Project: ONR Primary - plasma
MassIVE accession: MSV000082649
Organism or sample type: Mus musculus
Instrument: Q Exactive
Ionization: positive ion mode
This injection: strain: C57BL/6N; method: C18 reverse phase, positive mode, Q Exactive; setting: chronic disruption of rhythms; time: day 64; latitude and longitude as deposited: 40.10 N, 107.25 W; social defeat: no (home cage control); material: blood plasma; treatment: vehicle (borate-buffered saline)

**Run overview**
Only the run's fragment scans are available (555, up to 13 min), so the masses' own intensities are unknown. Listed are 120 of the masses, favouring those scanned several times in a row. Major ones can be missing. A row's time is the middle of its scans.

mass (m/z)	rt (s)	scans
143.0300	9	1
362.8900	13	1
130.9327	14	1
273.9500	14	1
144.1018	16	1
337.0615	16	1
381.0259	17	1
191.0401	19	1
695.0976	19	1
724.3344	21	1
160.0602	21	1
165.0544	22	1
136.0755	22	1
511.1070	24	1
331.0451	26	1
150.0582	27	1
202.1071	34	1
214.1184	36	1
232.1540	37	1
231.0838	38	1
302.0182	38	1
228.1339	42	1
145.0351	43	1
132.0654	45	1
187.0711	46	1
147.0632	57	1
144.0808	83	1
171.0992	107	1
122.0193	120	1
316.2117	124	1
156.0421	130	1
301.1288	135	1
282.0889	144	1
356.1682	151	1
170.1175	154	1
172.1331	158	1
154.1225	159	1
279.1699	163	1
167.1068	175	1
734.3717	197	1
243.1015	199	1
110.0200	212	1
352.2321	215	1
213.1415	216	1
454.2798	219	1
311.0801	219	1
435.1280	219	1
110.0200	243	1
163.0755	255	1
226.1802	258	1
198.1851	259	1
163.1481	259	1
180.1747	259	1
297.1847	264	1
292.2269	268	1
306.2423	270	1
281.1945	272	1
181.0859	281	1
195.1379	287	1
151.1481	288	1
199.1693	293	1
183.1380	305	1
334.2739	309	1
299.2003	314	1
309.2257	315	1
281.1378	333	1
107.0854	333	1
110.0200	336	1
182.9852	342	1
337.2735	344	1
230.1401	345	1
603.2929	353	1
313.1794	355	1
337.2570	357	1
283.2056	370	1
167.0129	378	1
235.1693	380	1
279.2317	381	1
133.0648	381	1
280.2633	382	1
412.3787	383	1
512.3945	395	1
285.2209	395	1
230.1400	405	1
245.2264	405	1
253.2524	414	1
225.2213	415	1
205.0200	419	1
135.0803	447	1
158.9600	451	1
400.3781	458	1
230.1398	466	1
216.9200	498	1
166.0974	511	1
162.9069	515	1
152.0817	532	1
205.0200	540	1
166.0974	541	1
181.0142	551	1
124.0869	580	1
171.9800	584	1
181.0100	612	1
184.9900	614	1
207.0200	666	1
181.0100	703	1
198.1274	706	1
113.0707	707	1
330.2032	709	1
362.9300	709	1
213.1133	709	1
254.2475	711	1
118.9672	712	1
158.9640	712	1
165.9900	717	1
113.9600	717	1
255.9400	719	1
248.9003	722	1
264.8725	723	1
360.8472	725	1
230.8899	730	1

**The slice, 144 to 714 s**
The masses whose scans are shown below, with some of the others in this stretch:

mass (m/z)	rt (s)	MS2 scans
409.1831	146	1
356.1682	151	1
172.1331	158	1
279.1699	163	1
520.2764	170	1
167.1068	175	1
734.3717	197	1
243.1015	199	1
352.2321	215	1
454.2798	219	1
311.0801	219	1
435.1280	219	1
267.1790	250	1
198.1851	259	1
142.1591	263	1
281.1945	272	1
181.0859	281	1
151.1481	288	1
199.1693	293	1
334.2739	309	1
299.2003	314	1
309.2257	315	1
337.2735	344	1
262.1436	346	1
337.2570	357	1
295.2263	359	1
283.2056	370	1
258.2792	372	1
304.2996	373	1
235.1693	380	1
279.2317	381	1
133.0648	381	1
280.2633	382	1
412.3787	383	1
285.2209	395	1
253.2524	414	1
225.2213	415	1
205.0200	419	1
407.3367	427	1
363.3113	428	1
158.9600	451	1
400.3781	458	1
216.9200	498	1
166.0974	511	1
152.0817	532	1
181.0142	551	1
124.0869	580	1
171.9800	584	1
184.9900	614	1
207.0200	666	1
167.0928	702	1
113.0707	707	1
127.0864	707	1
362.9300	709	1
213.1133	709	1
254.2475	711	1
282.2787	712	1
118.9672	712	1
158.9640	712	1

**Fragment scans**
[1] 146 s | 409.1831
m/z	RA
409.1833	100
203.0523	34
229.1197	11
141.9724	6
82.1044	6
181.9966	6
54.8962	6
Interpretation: Ion formula probably C19H30NaO8+. Estimated probability 0.85.
Peak assignments:
- 409.1833 C19H30NaO8+ precursor
- 229.1197 C13H18NaO2+
- 203.0523 C6H12NaO6+

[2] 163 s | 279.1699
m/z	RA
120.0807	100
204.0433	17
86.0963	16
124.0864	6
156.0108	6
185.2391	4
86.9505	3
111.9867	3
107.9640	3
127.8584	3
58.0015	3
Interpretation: [M+H]+ of C15H22N2O3; a weak lead is H-Leu-Phe-OH, CC(C)CC(N)C(=O)NC(Cc1ccccc1)C(=O)O or something close to it. Estimated probability 0.62. Likely class: Carboxylic acids and derivatives.
Chance of each structure for C15H22N2O3 [M+H]+:
- H-Leu-Phe-OH, CC(C)CC(N)C(=O)NC(Cc1ccccc1)C(=O)O, p=0.10
- H-Phe-Leu-OH, CC(C)CC(NC(=O)C(N)Cc1ccccc1)C(=O)O, p=0.06
- H-Ile-Phe, CCC(C)C(N)C(=O)NC(Cc1ccccc1)C(=O)O, p=0.05
- not listed, p=0.79
Peak assignments:
- 120.0807 C8H10N+
- 86.0963 C5H12N+

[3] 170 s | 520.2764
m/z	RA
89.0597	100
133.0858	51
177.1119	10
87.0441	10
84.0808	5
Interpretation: Low-mass fragments fit 133.0858 C6H13O3+, 89.0597 C4H9O2+, 87.0441 C4H7O2+, 84.0808 C5H10N+. Tentative formulas, best first: C24H42NO11+, score 0.23.

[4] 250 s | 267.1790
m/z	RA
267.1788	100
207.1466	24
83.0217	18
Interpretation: Ion formula probably C11H24N4NaO2+. Estimated probability 0.52.
Peak assignments:
- 267.1788 C11H24N4NaO2+ precursor
- 207.1466 C10H20N2NaO+ loss of CH4N2O

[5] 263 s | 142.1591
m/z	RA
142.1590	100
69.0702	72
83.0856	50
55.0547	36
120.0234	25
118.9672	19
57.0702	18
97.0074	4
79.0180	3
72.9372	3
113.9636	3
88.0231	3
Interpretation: The ion is C9H20N+. Estimated probability 1.00.
Peak assignments:
- 142.1590 C9H20N+ precursor
- 83.0856 C6H11+ loss of C3H9N
- 69.0702 C5H9+ loss of C4H11N
- 57.0702 C4H9+ loss of C5H11N
- 55.0547 C4H7+ loss of C5H13N

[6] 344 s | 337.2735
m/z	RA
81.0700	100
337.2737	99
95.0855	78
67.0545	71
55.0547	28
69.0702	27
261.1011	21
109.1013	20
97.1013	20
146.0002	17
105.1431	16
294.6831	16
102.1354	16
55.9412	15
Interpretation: The ion is C21H37O3+. Estimated probability 1.00.
Peak assignments:
- 337.2737 C21H37O3+ precursor
- 109.1013 C8H13+
- 97.1013 C7H13+
- 95.0855 C7H11+
- 81.0700 C6H9+
- 69.0702 C5H9+
- 67.0545 C5H7+
- 55.0547 C4H7+

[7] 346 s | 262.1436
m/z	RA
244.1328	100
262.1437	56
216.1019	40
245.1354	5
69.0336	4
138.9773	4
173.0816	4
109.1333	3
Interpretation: Ion C15H20NO3+, likely [M+H]+ of C15H19NO3; structure open. Estimated probability 0.81.
Chance of each structure for C15H19NO3 [M+H]+:
- CCN(CC)c1ccc2c(C)c(CO)c(=O)oc2c1, p=0.36
- not listed, p=0.64
Peak assignments:
- 262.1437 C15H20NO3+ precursor
- 244.1328 C15H18NO2+ loss of H2O
- 216.1019 C13H14NO2+ loss of C2H6O
- 69.0336 C4H5O+

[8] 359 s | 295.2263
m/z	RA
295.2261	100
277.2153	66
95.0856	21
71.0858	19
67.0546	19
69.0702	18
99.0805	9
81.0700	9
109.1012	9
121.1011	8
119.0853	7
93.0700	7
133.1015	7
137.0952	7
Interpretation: The ion is C18H31O3+. Estimated probability 1.00.
Peak assignments:
- 295.2261 C18H31O3+ precursor
- 277.2153 C18H29O2+ loss of H2O
- 137.0952 C9H13O+
- 133.1015 C10H13+
- 121.1011 C9H13+
- 119.0853 C9H11+
- 109.1012 C8H13+
- 99.0805 C6H11O+
- 95.0856 C7H11+
- 93.0700 C7H9+
- 81.0700 C6H9+
- 71.0858 C5H11+
- 69.0702 C5H9+
- 67.0546 C5H7+

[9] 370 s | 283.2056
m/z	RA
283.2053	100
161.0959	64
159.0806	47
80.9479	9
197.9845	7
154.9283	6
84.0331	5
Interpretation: The ion is C20H27O+. Estimated probability 0.92.
Chance of each structure:
- C=CC1CCC2C3CCc4cc(O)ccc4C3CCC12C as [M+H]+, p=0.16
- CCC1CC2(C)C(O)CCC2C2CCc3cc(O)ccc3C12 as [M+H-H2O]+, p=0.09
- CCC1Cc2cc(O)ccc2C2CCC3(C)C(O)CCC3C12 as [M+H-H2O]+, p=0.06
- not listed, p=0.69
Peak assignments:
- 283.2053 C20H27O+ precursor
- 161.0959 C11H13O+
- 159.0806 C11H11O+

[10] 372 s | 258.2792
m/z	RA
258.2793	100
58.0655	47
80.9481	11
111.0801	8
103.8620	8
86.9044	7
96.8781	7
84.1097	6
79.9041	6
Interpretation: The ion is C16H36NO+.

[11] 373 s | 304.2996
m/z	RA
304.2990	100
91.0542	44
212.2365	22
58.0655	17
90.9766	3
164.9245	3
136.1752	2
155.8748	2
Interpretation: The ion is C21H38N+. Estimated probability 1.00. Likely class: Benzene and substituted derivatives.
Peak assignments:
- 304.2990 C21H38N+ precursor
- 212.2365 C14H30N+ loss of C7H8
- 91.0542 C7H7+
- 58.0655 C3H8N+

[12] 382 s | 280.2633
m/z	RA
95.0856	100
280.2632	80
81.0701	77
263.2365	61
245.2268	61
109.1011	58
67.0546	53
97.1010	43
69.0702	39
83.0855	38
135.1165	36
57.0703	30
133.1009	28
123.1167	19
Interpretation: The ion is C18H34NO+. Estimated probability 1.00. Likely class: Fatty Acyls.
Peak assignments:
- 280.2632 C18H34NO+ precursor
- 263.2365 C18H31O+ loss of NH3
- 245.2268 C18H29+ loss of H2O + NH3
- 135.1165 C10H15+
- 133.1009 C10H13+
- 123.1167 C9H15+
- 109.1011 C8H13+
- 97.1010 C7H13+
- 95.0856 C7H11+
- 83.0855 C6H11+
- 81.0701 C6H9+
- 69.0702 C5H9+
- 67.0546 C5H7+
- 57.0703 C4H9+

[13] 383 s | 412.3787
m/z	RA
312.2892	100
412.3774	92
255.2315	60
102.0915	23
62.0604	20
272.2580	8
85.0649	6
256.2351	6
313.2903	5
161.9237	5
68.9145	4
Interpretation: Ion C25H50NO3+, likely [M+H]+ of C25H49NO3; structure open. Estimated probability 0.88. Likely class: Fatty Acyls.
Chance of each structure for C25H49NO3 [M+H]+:
- CCCCCCCCCCCCCC(=O)OCCN1C(C)(C)CC(O)CC1(C)C (in silico), p=0.18
- not listed, p=0.82
Peak assignments:
- 412.3774 C25H50NO3+ precursor
- 312.2892 C19H38NO2+
- 272.2580 C16H34NO2+
- 255.2315 C16H31O2+
- 102.0915 C5H12NO+
- 85.0649 C5H9O+
- 62.0604 C2H8NO+

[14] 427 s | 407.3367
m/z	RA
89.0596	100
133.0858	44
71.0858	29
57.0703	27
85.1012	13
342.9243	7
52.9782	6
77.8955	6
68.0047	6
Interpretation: Formula C22H46O6, ion [M+H]+. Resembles Laureth-5 (CCCCCCCCCCCCOCCOCCOCCOCCOCCO) but not peak for peak; possibly an isomer. Chain, branch and double-bond positions are not determined. Class: Organooxygen compounds.
Peak assignments:
- 85.1012 C6H13+
- 71.0858 C5H11+
- 57.0703 C4H9+

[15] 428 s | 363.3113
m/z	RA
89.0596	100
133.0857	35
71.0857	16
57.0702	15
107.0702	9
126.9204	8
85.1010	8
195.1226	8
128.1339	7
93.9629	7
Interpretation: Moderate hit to 3,6,9,12-Tetraoxatetracosan-1-ol, C(CCCCCCCCCC)COCCOCCOCCOCCO; C20H42O5 as [M+H]+. The formula is firmer than the structure. Chain isomers are possible.
Peak assignments:
- 195.1226 C8H19O5+
- 107.0702 C4H11O3+
- 85.1010 C6H13+
- 71.0857 C5H11+
- 57.0702 C4H9+

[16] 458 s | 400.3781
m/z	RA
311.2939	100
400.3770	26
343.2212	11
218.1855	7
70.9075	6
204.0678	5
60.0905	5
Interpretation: The ion is C24H50NO3+. Estimated probability 0.92.
Peak assignments:
- 400.3770 C24H50NO3+ precursor
- 311.2939 C20H39O2+ loss of C4H11NO

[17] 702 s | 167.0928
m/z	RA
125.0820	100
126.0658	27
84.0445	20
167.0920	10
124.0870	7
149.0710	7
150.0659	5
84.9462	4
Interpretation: The ion is C7H11N4O+. Estimated probability 0.98. Likely class: Organonitrogen compounds.
Peak assignments:
- 167.0920 C7H11N4O+ precursor
- 150.0659 C7H8N3O+ loss of NH3
- 126.0658 C5H8N3O+ loss of C2H3N
- 125.0820 C5H9N4+ loss of C2H2O
- 124.0870 C6H10N3+ loss of HNCO
- 84.0445 C4H6NO+ loss of C3H5N3

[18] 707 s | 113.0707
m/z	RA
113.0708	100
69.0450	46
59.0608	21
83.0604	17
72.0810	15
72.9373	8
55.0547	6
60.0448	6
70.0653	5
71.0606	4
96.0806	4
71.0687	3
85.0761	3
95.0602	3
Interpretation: Ion C5H9N2O+, likely [M+H]+ of C5H8N2O; structure open. Estimated probability 0.90.
Chance of each structure for C5H8N2O [M+H]+:
- OCCn1ccnc1, p=0.18
- not listed, p=0.82
Peak assignments:
- 113.0708 C5H9N2O+ precursor
- 95.0602 C5H7N2+ loss of H2O
- 85.0761 C4H9N2+ loss of CO
- 83.0604 C4H7N2+ loss of CH2O
- 71.0606 C3H7N2+ loss of C2H2O
- 70.0653 C4H8N+ loss of HNCO
- 69.0450 C3H5N2+ loss of C2H4O
- 60.0448 C2H6NO+ loss of C3H3N
- 59.0608 C2H7N2+ loss of C3H2O
- 55.0547 C4H7+ loss of CH2N2O

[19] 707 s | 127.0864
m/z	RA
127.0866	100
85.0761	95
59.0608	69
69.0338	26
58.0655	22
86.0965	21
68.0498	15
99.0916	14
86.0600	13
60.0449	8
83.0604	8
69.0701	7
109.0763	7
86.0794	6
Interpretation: The ion is C6H11N2O+. Estimated probability 1.00.
Peak assignments:
- 127.0866 C6H11N2O+ precursor
- 109.0763 C6H9N2+ loss of H2O
- 99.0916 C5H11N2+ loss of CO
- 86.0600 C4H8NO+ loss of C2H3N
- 85.0761 C4H9N2+ loss of C2H2O
- 83.0604 C4H7N2+ loss of C2H4O
- 69.0701 C5H9+ loss of CH2N2O
- 69.0338 C4H5O+ loss of C2H6N2
- 68.0498 C4H6N+ loss of C2H5NO
- 60.0449 C2H6NO+ loss of C4H5N
- 59.0608 C2H7N2+ loss of C4H4O
- 58.0655 C3H8N+ loss of C3H3NO

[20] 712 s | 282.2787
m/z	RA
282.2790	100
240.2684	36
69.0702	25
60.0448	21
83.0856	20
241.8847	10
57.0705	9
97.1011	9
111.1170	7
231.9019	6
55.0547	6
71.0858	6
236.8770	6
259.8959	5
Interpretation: The ion is C18H36NO+. Estimated probability 1.00.
Chance of each structure:
- N-[(E)-hexadec-2-enyl]acetamide, CCCCCCCCCCCCCC=CCNC(C)=O as [M+H]+, p=0.44
- N-[(2S,3R)-3-hydroxyhexadecan-2-yl]acetamide, CCCCCCCCCCCCCC(O)C(C)NC(C)=O as [M+H-H2O]+, p=0.08
- not listed, p=0.48
Peak assignments:
- 282.2790 C18H36NO+ precursor
- 240.2684 C16H34N+ loss of C2H2O
- 111.1170 C8H15+
- 97.1011 C7H13+
- 83.0856 C6H11+
- 71.0858 C5H11+
- 69.0702 C5H9+
- 60.0448 C2H6NO+
- 57.0705 C4H9+
- 55.0547 C4H7+

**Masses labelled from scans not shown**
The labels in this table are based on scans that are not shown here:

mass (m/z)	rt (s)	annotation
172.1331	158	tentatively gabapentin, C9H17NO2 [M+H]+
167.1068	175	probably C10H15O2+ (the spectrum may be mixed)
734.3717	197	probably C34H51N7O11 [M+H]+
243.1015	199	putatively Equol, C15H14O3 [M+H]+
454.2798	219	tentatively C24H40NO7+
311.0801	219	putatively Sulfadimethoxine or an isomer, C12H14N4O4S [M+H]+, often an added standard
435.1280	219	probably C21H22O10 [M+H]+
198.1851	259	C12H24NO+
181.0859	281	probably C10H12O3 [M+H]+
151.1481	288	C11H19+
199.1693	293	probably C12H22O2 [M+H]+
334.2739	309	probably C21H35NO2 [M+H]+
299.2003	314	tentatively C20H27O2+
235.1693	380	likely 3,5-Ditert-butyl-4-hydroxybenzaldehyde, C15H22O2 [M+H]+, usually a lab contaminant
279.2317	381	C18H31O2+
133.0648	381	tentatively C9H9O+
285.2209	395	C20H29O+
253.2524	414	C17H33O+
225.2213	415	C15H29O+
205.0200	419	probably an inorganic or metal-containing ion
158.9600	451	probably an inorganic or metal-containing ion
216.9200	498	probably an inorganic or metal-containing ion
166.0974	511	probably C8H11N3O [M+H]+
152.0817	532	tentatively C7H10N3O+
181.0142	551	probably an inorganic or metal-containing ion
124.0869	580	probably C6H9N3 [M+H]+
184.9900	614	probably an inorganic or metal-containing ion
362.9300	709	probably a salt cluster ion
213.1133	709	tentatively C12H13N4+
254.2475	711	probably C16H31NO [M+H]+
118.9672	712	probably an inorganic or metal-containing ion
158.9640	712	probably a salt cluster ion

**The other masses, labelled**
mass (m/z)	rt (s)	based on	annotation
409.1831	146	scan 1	tentatively C19H30NaO8+
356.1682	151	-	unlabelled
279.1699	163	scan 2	tentatively H-Leu-Phe-OH or an isomer, C15H22N2O3 [M+H]+
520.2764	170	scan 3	unlabelled
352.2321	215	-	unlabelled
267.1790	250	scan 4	tentatively C11H24N4NaO2+
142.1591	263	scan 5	C9H20N+
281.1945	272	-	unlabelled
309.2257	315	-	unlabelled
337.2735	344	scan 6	C21H37O3+
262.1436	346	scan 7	probably C15H19NO3 [M+H]+
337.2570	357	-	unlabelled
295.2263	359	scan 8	C18H31O3+
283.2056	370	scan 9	C20H27O+
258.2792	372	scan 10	probably C16H36NO+
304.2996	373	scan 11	C21H38N+
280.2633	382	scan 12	C18H34NO+
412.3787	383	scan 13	probably C25H49NO3 [M+H]+
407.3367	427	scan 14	tentatively Laureth-5 or an isomer, C22H46O6 [M+H]+, usually a lab contaminant
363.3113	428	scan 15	tentatively 3,6,9,12-Tetraoxatetracosan-1-ol or an isomer, C20H42O5 [M+H]+, usually a lab contaminant
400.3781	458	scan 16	C24H50NO3+
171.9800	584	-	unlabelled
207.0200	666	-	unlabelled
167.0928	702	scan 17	C7H11N4O+
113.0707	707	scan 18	probably C5H8N2O [M+H]+
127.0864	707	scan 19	C6H11N2O+
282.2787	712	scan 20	C18H36NO+